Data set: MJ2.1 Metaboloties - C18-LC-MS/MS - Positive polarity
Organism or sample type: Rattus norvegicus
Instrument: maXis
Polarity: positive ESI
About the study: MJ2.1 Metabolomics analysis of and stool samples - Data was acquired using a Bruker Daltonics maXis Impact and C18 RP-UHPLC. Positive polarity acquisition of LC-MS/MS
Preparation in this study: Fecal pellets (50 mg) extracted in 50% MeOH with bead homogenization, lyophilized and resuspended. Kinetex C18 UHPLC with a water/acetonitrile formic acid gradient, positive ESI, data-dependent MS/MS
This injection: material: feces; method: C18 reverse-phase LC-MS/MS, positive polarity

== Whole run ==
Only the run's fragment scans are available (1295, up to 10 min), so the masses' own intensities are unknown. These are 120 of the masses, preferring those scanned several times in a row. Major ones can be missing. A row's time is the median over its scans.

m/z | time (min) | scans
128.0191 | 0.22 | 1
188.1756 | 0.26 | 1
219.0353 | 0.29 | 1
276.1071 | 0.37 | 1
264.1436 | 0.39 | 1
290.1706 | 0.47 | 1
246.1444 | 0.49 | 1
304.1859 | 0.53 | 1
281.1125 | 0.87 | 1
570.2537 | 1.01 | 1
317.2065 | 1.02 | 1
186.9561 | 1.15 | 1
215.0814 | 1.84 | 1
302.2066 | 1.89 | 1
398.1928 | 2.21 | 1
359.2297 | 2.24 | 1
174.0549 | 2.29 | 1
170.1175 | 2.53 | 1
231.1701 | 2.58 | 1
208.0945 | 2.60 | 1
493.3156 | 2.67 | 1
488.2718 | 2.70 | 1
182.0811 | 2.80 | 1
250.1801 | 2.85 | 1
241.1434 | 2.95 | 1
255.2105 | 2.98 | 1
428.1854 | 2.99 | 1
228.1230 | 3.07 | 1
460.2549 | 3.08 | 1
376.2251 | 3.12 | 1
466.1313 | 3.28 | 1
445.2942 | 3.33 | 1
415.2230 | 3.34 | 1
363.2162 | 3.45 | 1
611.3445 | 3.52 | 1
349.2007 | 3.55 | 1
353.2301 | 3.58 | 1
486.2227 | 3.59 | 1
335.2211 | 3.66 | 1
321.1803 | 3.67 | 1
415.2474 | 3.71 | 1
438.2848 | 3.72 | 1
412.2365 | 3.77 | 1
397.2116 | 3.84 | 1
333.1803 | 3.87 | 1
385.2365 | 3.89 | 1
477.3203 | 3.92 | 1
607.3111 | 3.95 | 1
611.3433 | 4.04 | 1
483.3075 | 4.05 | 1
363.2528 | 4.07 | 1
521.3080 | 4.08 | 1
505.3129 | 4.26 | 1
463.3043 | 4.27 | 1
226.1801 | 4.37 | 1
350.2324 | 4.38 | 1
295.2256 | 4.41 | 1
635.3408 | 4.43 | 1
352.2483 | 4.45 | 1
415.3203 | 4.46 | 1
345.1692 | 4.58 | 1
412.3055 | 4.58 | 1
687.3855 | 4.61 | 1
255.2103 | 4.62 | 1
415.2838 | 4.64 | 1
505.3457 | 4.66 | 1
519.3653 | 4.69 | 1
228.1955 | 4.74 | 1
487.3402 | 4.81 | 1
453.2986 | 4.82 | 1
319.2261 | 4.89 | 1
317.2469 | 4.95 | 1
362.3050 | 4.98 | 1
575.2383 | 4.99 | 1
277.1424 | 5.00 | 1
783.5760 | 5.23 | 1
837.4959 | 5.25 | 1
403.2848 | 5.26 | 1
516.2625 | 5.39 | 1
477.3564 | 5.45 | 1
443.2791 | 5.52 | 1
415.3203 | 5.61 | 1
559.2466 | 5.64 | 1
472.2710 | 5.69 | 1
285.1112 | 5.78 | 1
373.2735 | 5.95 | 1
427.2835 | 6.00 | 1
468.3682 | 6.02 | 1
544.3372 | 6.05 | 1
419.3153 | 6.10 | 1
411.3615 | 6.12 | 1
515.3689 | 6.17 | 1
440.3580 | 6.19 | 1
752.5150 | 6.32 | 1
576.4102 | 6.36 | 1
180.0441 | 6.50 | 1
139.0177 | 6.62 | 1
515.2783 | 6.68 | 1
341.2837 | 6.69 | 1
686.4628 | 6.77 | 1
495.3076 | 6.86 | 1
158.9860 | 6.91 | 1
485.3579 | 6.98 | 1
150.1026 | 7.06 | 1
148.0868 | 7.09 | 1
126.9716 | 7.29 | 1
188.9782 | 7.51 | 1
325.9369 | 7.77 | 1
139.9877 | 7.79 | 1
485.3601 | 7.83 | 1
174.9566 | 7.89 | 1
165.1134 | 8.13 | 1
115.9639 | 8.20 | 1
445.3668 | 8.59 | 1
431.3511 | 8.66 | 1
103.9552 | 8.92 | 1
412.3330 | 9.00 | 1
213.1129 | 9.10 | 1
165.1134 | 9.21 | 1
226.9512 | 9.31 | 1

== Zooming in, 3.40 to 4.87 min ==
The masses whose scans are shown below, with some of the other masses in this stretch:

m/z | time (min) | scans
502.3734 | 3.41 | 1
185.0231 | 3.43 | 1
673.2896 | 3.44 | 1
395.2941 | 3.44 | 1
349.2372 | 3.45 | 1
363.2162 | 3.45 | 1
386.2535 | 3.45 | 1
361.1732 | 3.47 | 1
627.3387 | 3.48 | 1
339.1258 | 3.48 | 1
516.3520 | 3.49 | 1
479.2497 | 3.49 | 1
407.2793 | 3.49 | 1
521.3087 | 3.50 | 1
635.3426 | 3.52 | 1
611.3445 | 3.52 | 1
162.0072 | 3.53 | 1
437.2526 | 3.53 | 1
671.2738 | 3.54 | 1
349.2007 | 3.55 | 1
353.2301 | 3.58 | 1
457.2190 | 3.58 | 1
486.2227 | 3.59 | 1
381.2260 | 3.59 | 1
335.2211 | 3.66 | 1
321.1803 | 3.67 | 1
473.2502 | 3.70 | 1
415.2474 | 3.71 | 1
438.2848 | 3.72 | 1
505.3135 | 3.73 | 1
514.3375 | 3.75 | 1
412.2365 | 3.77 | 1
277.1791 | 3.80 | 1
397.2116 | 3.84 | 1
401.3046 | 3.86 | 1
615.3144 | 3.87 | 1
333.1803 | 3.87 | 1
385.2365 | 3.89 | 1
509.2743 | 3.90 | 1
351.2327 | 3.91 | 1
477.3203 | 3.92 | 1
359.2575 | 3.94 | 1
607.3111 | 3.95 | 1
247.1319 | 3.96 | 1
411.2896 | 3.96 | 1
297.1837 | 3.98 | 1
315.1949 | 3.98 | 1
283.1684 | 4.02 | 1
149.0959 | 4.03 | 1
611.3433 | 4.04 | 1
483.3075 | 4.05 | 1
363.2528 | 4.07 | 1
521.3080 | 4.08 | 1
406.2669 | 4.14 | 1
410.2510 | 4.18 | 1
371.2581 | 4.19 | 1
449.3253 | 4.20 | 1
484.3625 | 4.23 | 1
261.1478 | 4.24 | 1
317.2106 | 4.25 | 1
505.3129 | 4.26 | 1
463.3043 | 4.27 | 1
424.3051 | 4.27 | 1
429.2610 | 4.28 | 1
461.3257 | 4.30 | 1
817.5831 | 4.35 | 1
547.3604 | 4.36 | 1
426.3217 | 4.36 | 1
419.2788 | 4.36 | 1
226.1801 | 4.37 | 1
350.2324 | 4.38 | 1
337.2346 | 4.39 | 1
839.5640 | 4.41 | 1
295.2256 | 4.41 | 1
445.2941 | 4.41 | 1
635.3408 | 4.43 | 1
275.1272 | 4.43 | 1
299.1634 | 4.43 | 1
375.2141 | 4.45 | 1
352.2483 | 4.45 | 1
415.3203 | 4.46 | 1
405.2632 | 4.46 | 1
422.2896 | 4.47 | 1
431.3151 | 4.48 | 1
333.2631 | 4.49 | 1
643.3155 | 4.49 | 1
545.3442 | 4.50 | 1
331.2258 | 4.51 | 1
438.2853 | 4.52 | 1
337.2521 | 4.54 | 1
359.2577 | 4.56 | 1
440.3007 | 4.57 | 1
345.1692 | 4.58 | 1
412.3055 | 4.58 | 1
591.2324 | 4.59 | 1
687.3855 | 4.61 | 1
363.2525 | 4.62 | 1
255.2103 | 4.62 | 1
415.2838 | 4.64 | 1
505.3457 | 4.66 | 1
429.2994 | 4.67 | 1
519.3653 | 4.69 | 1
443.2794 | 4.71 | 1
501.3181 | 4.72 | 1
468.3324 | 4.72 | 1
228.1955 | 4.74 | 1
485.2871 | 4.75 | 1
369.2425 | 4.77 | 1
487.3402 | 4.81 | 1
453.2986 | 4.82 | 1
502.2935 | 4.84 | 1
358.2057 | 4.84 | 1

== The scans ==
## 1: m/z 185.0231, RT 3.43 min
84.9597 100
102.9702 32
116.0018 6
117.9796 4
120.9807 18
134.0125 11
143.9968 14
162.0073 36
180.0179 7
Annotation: Likely calcium adduct ion: CaC5H9N2O3+. Confidence 0.93.

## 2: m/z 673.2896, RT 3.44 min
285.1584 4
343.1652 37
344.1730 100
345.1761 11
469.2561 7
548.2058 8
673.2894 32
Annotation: Tentative formulas, best first: C33H45N4O9S+, score 0.08.

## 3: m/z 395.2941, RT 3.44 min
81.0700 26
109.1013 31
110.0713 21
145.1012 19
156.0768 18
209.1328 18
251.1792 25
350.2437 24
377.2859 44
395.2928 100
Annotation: Fragments: 251.1792 C19H23+, 109.1013 C8H13+, 81.0700 C6H9+. The ion is C27H39O2+. Confidence 1.00. Class: Steroids and steroid derivatives.

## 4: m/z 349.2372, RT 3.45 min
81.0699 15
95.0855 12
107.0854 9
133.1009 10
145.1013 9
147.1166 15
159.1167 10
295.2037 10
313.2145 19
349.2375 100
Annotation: Peaks explained: 159.1167 C12H15+, 147.1166 C11H15+, 95.0855 C7H11+, 81.0699 C6H9+. The ion is C21H33O4+. Confidence 1.00.

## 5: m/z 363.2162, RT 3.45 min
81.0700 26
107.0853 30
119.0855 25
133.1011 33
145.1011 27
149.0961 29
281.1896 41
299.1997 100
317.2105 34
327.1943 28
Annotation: Fragments: 317.2105 C20H29O3+, 299.1997 C20H27O2+, 281.1896 C20H25O+. Ion C21H31O5+, likely [M+H]+ of C21H30O5; structure open. Confidence 0.77.

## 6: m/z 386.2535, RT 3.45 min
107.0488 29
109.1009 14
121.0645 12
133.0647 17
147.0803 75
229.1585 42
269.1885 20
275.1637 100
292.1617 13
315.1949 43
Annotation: Best ion formula, uncertain: C20H36NO6+. This ion alone may not settle the call. Confidence 0.75.

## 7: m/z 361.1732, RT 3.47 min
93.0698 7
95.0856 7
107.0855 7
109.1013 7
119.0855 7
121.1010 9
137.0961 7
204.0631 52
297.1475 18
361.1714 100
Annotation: Small ions: 121.1010 C9H13+, 119.0855 C9H11+, 109.1013 C8H13+, 107.0855 C8H11+, 95.0856 C7H11+.

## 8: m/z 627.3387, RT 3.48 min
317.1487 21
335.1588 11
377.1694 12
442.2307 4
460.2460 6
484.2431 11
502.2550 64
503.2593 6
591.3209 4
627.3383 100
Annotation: Assigned product ions: 502.2550 C26H36N3O7+, 484.2431 C26H34N3O6+, 377.1694 C19H25N2O6+, 335.1588 C17H23N2O5+, 317.1487 C17H21N2O4+. Ion C33H47N4O8+, likely [M+H]+ of C33H46N4O8; structure open. Confidence 0.92. Class: Tetrapyrroles and derivatives.

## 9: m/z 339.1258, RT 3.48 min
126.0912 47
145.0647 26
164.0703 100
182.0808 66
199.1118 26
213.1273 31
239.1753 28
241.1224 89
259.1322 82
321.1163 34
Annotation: Losses from the precursor: H2O to 321.1163. Small ions: 126.0912 C7H12NO+.

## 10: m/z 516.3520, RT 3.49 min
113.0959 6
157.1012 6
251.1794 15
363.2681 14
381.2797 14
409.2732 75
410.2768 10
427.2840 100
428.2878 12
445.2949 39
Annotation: Peaks explained: 445.2949 C27H41O5+, 427.2840 C27H39O4+, 381.2797 C26H37O2+, 251.1794 C19H23+. Ion C27H50NO8+, likely [M+NH4]+ of C27H46O8; structure open. Confidence 0.88. Class: Steroids and steroid derivatives.

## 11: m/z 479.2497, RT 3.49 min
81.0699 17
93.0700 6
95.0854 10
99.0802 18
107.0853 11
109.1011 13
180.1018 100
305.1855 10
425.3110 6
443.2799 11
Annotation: Small ions: 109.1011 C8H13+, 107.0853 C8H11+, 95.0854 C7H11+, 93.0700 C7H9+, 81.0699 C6H9+. Tentative formulas, best first: C23H35N4O7+, score 0.08.

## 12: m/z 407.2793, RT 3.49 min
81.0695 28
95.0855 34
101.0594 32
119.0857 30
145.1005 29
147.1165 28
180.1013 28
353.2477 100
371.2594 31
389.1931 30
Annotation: Losses from the precursor: 2 H2O to 371.2594, 3 H2O to 353.2477. Small ions: 147.1165 C11H15+, 145.1005 C11H13+, 119.0857 C9H11+, 95.0855 C7H11+, 81.0695 C6H9+.

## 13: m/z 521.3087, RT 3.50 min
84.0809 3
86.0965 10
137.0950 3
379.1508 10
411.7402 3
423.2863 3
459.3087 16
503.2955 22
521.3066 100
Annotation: Appears at about the same time as scan 10, and together they fit one molecule, C27H46O8, as [M+NH4]+ there and [M+Na]+ here. Going by this scan only: Small ions: 86.0965 C5H12N+, 84.0809 C5H10N+. Possible markers: 86.0965 (leucine or isoleucine immonium).

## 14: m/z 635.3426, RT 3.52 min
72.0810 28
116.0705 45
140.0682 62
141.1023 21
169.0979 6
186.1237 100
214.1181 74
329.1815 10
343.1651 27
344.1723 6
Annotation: Small ions: 141.1023 C7H13N2O+, 116.0705 C5H10NO2+, 72.0810 C4H10N+.

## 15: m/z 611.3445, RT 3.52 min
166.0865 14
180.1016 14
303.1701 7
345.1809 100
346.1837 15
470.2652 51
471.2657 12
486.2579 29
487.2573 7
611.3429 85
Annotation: Fragment formulas: 486.2579 C26H36N3O6+, 470.2652 C26H36N3O5+, 345.1809 C19H25N2O4+, 180.1016 C10H14NO2+. Ion C33H47N4O7+, likely [M+H]+ of C33H46N4O7; structure open. Confidence 0.87. Class: Tetrapyrroles and derivatives.
Possible structures for C33H46N4O7 [M+H]+ (probability):
  CCC1C(C=C2NC(Cc3[nH]c(CC4NC(=O)C(C(C)O)=C4C)c(C)c3CCC(=O)O)=C(CCC(=O)O)C2C)NC(=O)C1C 0.09
  CCC1C(CC2=NC(Cc3[nH]c(CC4NC(=O)C(CCO)=C4C)c(C)c3CCC(=O)O)C(CCC(=O)O)=C2C)NC(=O)C1C (in silico) 0.07
  CCC1=C(C)C(Cc2[nH]c(Cc3[nH]c(CC4NC(=O)C(C)C4CCO)c(C)c3CCC(=O)O)c(CCC(=O)O)c2C)NC1=O (in silico) 0.04
  none of these 0.80

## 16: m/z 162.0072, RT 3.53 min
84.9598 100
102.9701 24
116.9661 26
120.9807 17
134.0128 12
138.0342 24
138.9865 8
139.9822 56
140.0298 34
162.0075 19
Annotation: Likely inorganic or metal-containing ion. Confidence 0.80.

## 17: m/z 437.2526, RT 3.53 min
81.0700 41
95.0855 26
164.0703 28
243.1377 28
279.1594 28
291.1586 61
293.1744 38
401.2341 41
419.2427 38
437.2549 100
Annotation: Assigned product ions: 419.2427 C24H35O6+, 293.1744 C17H25O4+, 291.1586 C17H23O4+, 279.1594 C16H23O4+, 243.1377 C16H19O2+, 81.0700 C6H9+. The ion is C24H37O7+. Confidence 0.96.

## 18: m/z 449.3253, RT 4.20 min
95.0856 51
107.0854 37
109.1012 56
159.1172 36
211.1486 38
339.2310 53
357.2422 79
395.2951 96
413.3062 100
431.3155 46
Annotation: Peaks explained: 413.3062 C27H41O3+, 395.2951 C27H39O2+, 109.1012 C8H13+, 95.0856 C7H11+. The ion is C27H45O5+. Confidence 0.98.

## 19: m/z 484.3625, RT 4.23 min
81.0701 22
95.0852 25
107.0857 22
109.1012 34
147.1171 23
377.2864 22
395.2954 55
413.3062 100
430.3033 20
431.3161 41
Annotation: Fragments: 431.3161 C27H43O4+, 413.3062 C27H41O3+, 395.2954 C27H39O2+. Ion C27H50NO6+, likely [M+NH4]+ of C27H46O6; structure open. Confidence 0.96. Class: Steroids and steroid derivatives.

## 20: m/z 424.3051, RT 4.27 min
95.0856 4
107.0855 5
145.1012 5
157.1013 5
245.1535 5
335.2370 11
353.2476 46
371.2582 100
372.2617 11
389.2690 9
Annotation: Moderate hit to 3-Dehydrocholic acid, CC(CCC(=O)O)C1CCC2C3C(O)CC4CC(=O)CCC4(C)C3CC(O)C12C; C24H38O5 as [M+NH4]+. The formula is firmer than the structure. Compound class: Lipids and lipid-like molecules > Steroids and steroid derivatives.

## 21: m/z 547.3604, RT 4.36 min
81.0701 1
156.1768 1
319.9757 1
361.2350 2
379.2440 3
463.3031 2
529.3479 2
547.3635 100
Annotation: Fragment formulas: 529.3479 C30H50NaO6+, 379.2440 C20H36NaO5+, 361.2350 C20H34NaO4+. Best ion formula, uncertain: C30H52NaO7+. Confidence 0.83.

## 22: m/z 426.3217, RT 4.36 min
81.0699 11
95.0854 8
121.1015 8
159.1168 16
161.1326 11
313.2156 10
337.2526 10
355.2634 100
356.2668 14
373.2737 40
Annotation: Assigned product ions: 373.2737 C24H37O3+, 355.2634 C24H35O2+, 337.2526 C24H33O+, 161.1326 C12H17+, 159.1168 C12H15+, 81.0699 C6H9+. Likely Muricholic acid, CC(CCC(=O)O)C1CCC2C3C(O)C(O)C4CC(O)CCC4(C)C3CCC12C (C24H40O5, [M+NH4]+). Confidence 0.73. Class: Steroids and steroid derivatives.
Possible structures for C24H40O5 [M+NH4]+ (probability):
  Muricholic acid, CC(CCC(=O)O)C1CCC2C3C(O)C(O)C4CC(O)CCC4(C)C3CCC12C 0.73
  CC(CCC(=O)O)C1CCC2C3C(O)CC4CC(O)CCC4(C)C3C(O)CC12C 0.05
  none of these 0.22

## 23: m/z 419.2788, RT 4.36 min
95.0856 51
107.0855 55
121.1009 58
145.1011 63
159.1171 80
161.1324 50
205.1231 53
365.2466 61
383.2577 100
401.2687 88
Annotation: Fragments: 401.2687 C25H37O4+, 383.2577 C25H35O3+, 159.1171 C12H15+. Level 3: related to the [M+H]+ ion of 9-acetyl-17-hydroxy-10,14-dimethyl-20-oxahexacyclo[11.9.0.0<2,10>.0<4,9>.0<14, 19>.0<19,21>]docosane, CC(=O)C12CCCCC1CC1C3CC4OC45CC(O)CCC5(C)C3CCC12C, with +O2 (+31.9898 Da). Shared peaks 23, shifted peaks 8. That gives C25H38O5 ([M+H]+). The formula is firmer than the structure.

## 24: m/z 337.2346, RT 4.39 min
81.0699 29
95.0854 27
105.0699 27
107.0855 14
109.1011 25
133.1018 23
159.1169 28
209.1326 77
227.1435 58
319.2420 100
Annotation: Best ion formula, uncertain: C18H34NaO4+. The call may need more than this one scan. Confidence 0.68.

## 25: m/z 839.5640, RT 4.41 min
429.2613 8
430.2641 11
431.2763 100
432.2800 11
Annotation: Elutes with scan 22, and together they fit one molecule, C24H40O5, as [M+NH4]+ there and [2M+Na]+ here. That would make the ion C48H80NaO10+.

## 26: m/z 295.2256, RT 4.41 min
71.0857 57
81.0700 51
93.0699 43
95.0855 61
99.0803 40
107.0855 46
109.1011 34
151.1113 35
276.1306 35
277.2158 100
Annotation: Fragments: 277.2158 C18H29O2+, 95.0855 C7H11+, 71.0857 C5H11+. The ion is C18H31O3+. Confidence 0.96.

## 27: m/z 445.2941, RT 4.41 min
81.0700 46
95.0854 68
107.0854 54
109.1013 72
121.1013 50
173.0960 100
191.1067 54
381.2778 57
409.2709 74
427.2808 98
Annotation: Fragments: 381.2778 C26H37O2+, 191.1067 C12H15O2+, 173.0960 C12H13O+, 109.1013 C8H13+, 107.0854 C8H11+, 95.0854 C7H11+. The ion is C27H41O5+. Confidence 0.99.

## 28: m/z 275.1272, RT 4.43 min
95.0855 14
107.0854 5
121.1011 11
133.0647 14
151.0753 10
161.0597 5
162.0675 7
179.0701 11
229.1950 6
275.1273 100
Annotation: Fragments: 179.0701 C10H11O3+, 133.0647 C9H9O+, 121.1011 C9H13+, 95.0855 C7H11+. The ion is C16H19O4+. Confidence 1.00.

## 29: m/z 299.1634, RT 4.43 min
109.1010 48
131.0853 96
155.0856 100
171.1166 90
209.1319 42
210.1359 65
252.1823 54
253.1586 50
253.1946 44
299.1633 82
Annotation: Losses from the precursor: CH2O2 to 253.1586. The ion is C19H23O3+. This scan alone may not settle the call. Confidence 0.94.

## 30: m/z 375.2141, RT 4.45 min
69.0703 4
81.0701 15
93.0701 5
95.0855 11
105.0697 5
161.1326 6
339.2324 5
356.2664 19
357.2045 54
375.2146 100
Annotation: Assigned ions: 357.2045 C20H30NaO4+, 161.1326 C12H17+, 105.0697 C8H9+, 95.0855 C7H11+, 93.0701 C7H9+, 81.0701 C6H9+. Ion C20H32NaO5+, likely [M+Na]+ of C20H32O5; structure open. Confidence 0.96.

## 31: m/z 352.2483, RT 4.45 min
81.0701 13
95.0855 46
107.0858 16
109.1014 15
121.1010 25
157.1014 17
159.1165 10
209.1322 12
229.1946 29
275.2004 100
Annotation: Peaks explained: 275.2004 C18H27O2+, 229.1946 C17H25+, 95.0855 C7H11+. Ion C20H34NO4+, likely [M+NH4]+ of C20H30O4; structure open. Confidence 0.93.

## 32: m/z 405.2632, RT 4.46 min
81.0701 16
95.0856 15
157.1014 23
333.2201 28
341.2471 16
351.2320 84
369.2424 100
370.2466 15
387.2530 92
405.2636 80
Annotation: Assigned ions: 387.2530 C24H35O4+, 369.2424 C24H33O3+, 351.2320 C24H31O2+, 333.2201 C24H29O+, 157.1014 C12H13+, 81.0701 C6H9+. The ion is C24H37O5+. Confidence 1.00. Class: Steroids and steroid derivatives.

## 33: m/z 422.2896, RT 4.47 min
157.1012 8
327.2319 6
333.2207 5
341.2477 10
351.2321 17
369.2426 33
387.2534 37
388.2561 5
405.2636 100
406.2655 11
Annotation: Assigned ions: 405.2636 C24H37O5+, 387.2534 C24H35O4+, 369.2426 C24H33O3+, 351.2321 C24H31O2+, 157.1012 C12H13+. Level 3: related to the [M+NH4]+ ion of Digitoxigenin, CC12CCC(O)CC1CCC1C2CCC2(C)C(C3=CC(=O)OC3)CCC12O, with +CH2O (+30.0106 Da). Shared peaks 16, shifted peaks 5. Likely C24H36O5, observed as [M+NH4]+. The link is tentative.

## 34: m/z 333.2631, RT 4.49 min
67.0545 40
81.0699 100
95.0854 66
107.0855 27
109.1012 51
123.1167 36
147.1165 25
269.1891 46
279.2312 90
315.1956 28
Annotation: Peaks explained: 279.2312 C18H31O2+, 123.1167 C9H15+, 109.1012 C8H13+, 95.0854 C7H11+, 81.0699 C6H9+, 67.0545 C5H7+. Ion C18H37O5+, likely [M+H]+ of C18H36O5; structure open. Confidence 0.94. Class: Fatty Acyls.
Possible structures for C18H36O5 [M+H]+ (probability):
  CCCCCC(O)C(O)CC(O)CCCCCCCCC(=O)O (in silico) 0.05
  9,10,13-trihydroxystearic acid, CCCCCC(O)CCC(O)C(O)CCCCCCCC(=O)O 0.04
  9,12,13-trihydroxyoctadecanoic acid, CCCCCC(O)C(O)CCC(O)CCCCCCCC(=O)O (in silico) 0.03
  none of these 0.88

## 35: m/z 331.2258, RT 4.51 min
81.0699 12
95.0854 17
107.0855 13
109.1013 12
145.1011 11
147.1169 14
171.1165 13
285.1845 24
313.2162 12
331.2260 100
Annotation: Fragment formulas: 285.1845 C19H25O2+, 95.0854 C7H11+. The ion is C21H31O3+. Confidence 1.00.

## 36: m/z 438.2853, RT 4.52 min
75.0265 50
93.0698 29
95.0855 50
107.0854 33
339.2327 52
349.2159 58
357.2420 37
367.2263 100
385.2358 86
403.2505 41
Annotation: Fragments: 385.2358 C24H33O4+, 367.2263 C24H31O3+. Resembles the [M+NH4]+ spectrum of Dehydrocholic acid (CC(CCC(=O)O)C1CCC2C3C(=O)CC4CC(=O)CCC4(C)C3CC(=O)C12C, m/z 420.2744); the precursor differs by +H2O. 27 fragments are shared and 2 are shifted. That gives C24H40NO6+. Treat the relationship as a lead only.

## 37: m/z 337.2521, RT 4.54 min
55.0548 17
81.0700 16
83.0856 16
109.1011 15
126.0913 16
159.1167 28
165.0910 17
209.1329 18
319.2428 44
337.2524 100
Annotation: Losses from the precursor: H2O to 319.2428. Assigned product ions: 319.2428 C24H31+, 209.1329 C16H17+, 159.1167 C12H15+. Best ion formula, uncertain: C24H33O+. Confidence 0.72.

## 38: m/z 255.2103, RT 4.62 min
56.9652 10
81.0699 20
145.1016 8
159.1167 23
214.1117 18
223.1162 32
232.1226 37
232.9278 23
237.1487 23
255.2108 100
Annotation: Best ion formula, uncertain: C19H27+. May be an in-source fragment.

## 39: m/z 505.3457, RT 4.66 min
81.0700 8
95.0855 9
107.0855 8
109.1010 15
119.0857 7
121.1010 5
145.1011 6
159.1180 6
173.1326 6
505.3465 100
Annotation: Small ions: 119.0857 C9H11+, 109.1010 C8H13+, 107.0855 C8H11+, 95.0855 C7H11+, 81.0700 C6H9+. Tentative formulas, best first: C29H49N2O3S+, score 0.34.

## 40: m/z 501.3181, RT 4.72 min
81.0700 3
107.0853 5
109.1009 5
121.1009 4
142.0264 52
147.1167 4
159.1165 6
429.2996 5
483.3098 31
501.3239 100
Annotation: Small ions: 159.1165 C12H15+, 147.1167 C11H15+, 121.1009 C9H13+, 109.1009 C8H13+, 107.0853 C8H11+. Tentative formulas, best first: C28H46NaO6+, score 0.44.

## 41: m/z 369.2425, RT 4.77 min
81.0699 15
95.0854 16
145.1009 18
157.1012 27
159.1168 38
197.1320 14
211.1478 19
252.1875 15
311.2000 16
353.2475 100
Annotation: Best ion formula, uncertain: C24H33O3+. May be an in-source fragment. Confidence 0.85.

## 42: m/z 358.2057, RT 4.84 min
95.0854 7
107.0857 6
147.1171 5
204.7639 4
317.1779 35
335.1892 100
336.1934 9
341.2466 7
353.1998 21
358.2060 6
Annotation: Small ions: 107.0857 C8H11+, 95.0854 C7H11+.

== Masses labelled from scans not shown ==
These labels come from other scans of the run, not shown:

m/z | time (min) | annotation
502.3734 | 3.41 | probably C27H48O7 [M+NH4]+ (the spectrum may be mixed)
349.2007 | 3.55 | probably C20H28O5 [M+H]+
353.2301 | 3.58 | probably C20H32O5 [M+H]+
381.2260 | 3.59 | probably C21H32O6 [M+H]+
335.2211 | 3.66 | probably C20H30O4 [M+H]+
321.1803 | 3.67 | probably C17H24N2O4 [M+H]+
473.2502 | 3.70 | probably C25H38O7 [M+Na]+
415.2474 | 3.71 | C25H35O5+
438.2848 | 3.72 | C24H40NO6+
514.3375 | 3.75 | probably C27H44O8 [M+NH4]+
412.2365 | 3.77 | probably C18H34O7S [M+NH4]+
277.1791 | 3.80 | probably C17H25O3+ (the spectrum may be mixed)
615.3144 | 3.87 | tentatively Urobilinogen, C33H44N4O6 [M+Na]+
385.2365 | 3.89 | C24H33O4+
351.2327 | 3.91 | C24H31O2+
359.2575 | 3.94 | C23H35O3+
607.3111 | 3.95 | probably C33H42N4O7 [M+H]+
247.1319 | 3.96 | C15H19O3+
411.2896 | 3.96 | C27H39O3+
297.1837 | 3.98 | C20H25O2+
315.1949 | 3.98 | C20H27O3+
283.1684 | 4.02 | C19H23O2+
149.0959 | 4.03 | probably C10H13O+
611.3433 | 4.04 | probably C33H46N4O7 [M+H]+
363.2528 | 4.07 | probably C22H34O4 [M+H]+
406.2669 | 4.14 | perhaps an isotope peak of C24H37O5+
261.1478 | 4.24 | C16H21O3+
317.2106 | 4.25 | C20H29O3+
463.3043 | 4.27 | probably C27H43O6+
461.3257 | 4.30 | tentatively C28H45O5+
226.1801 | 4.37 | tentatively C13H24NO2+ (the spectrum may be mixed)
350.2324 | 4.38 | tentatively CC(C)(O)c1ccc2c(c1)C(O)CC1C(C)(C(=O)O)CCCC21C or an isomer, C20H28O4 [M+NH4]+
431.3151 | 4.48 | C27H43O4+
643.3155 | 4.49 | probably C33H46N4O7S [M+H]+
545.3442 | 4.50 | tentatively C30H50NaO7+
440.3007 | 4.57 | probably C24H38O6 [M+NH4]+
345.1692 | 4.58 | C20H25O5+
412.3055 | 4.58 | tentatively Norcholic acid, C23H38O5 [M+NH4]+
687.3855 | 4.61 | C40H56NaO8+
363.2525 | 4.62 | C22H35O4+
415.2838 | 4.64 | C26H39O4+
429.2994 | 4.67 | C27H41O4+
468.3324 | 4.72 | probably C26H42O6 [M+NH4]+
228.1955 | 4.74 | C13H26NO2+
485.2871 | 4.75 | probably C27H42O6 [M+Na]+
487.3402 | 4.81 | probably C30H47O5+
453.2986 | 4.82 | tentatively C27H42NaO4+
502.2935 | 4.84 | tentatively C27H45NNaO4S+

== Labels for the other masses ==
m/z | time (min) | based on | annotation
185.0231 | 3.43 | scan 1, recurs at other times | probably a calcium adduct ion (perhaps background, or a peak's tail)
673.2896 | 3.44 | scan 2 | no label
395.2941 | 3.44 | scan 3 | C27H39O2+
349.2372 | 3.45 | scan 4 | C21H33O4+
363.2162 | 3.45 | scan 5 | probably C21H30O5 [M+H]+
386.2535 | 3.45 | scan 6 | tentatively C20H36NO6+
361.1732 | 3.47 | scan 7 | no label
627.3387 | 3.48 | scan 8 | probably C33H46N4O8 [M+H]+
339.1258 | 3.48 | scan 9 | no label
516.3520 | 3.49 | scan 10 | probably C27H46O8 [M+NH4]+
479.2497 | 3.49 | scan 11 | no label
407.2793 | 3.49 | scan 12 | no label
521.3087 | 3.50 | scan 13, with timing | probably [M+Na]+ of the molecule that gives 516.3520 (C27H46O8)
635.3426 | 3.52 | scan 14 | no label
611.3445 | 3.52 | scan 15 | probably C33H46N4O7 [M+H]+
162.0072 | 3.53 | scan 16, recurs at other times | probably an inorganic or metal-containing ion (perhaps background, or a peak's tail)
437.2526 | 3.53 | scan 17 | C24H37O7+
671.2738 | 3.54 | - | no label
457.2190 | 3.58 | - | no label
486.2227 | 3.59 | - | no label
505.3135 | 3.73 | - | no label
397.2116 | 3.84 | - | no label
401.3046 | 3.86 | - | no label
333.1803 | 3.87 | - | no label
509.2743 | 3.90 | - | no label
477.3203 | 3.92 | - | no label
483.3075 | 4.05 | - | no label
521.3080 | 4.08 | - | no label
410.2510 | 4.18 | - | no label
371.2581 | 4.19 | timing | probably [M+H-2H2O]+ of the molecule that gives 424.3051 (tentatively 3-Dehydrocholic acid or an isomer)
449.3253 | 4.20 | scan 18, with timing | probably [M+H-H2O]+ of the molecule that gives 484.3625 (C27H46O6)
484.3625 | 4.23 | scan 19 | probably C27H46O6 [M+NH4]+
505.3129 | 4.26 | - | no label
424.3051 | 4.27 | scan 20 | tentatively 3-Dehydrocholic acid or an isomer, C24H38O5 [M+NH4]+
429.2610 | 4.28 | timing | probably [M+Na]+ of the molecule that gives 424.3051 (tentatively 3-Dehydrocholic acid or an isomer)
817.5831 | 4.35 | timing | probably [2M+H]+ of the molecule that gives 426.3217 (likely Muricholic acid)
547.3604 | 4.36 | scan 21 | tentatively C30H52NaO7+
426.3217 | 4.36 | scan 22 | likely Muricholic acid, C24H40O5 [M+NH4]+
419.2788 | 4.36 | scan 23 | probably C25H38O5 [M+H]+
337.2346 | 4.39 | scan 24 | tentatively C18H34NaO4+
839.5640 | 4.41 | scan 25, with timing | probably [2M+Na]+ of the molecule that gives 426.3217 (likely Muricholic acid)
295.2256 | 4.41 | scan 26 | C18H31O3+
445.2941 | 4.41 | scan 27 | C27H41O5+
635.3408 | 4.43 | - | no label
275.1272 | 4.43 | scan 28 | C16H19O4+
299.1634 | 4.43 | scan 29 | probably C19H23O3+
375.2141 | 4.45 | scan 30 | probably C20H32O5 [M+Na]+
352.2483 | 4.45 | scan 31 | probably C20H30O4 [M+NH4]+
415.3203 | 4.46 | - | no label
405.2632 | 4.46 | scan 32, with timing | probably [M+H]+ of the molecule that gives 422.2896 (C24H36O5)
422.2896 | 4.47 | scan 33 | probably C24H36O5 [M+NH4]+
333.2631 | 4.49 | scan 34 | probably C18H36O5 [M+H]+
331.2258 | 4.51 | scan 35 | C21H31O3+
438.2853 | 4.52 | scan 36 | C24H40NO6+
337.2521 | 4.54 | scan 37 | tentatively C24H33O+
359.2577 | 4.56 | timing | probably [M+H-2H2O]+ of the molecule that gives 412.3055 (tentatively Norcholic acid)
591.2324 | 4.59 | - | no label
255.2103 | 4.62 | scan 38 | tentatively C19H27+
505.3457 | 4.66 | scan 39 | no label
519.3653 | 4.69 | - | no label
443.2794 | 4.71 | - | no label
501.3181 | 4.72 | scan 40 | no label
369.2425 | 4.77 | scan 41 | tentatively C24H33O3+
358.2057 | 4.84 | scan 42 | no label

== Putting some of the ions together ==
- At 3.49 min, 2 masses probably come from one molecule, C27H46O8: 516.3520 [M+NH4]+ and 521.3087 [M+Na]+.
- At 4.23 min, 2 masses probably come from one molecule, C27H46O6: 484.3625 [M+NH4]+ and 449.3253 [M+H-H2O]+.
- At 4.27 min, 3 masses probably come from one molecule, tentatively 3-Dehydrocholic acid or an isomer (C24H38O5): 424.3051 [M+NH4]+, 429.2610 [M+Na]+ and 371.2581 [M+H-2H2O]+.
- At 4.36 min, 3 masses probably come from one molecule, likely Muricholic acid (C24H40O5): 426.3217 [M+NH4]+, 817.5831 [2M+H]+ and 839.5640 [2M+Na]+.
- At 4.47 min, 2 masses probably come from one molecule, C24H36O5: 422.2896 [M+NH4]+ and 405.2632 [M+H]+.
- At 4.58 min, 2 masses probably come from one molecule, tentatively Norcholic acid (C23H38O5): 412.3055 [M+NH4]+ and 359.2577 [M+H-2H2O]+.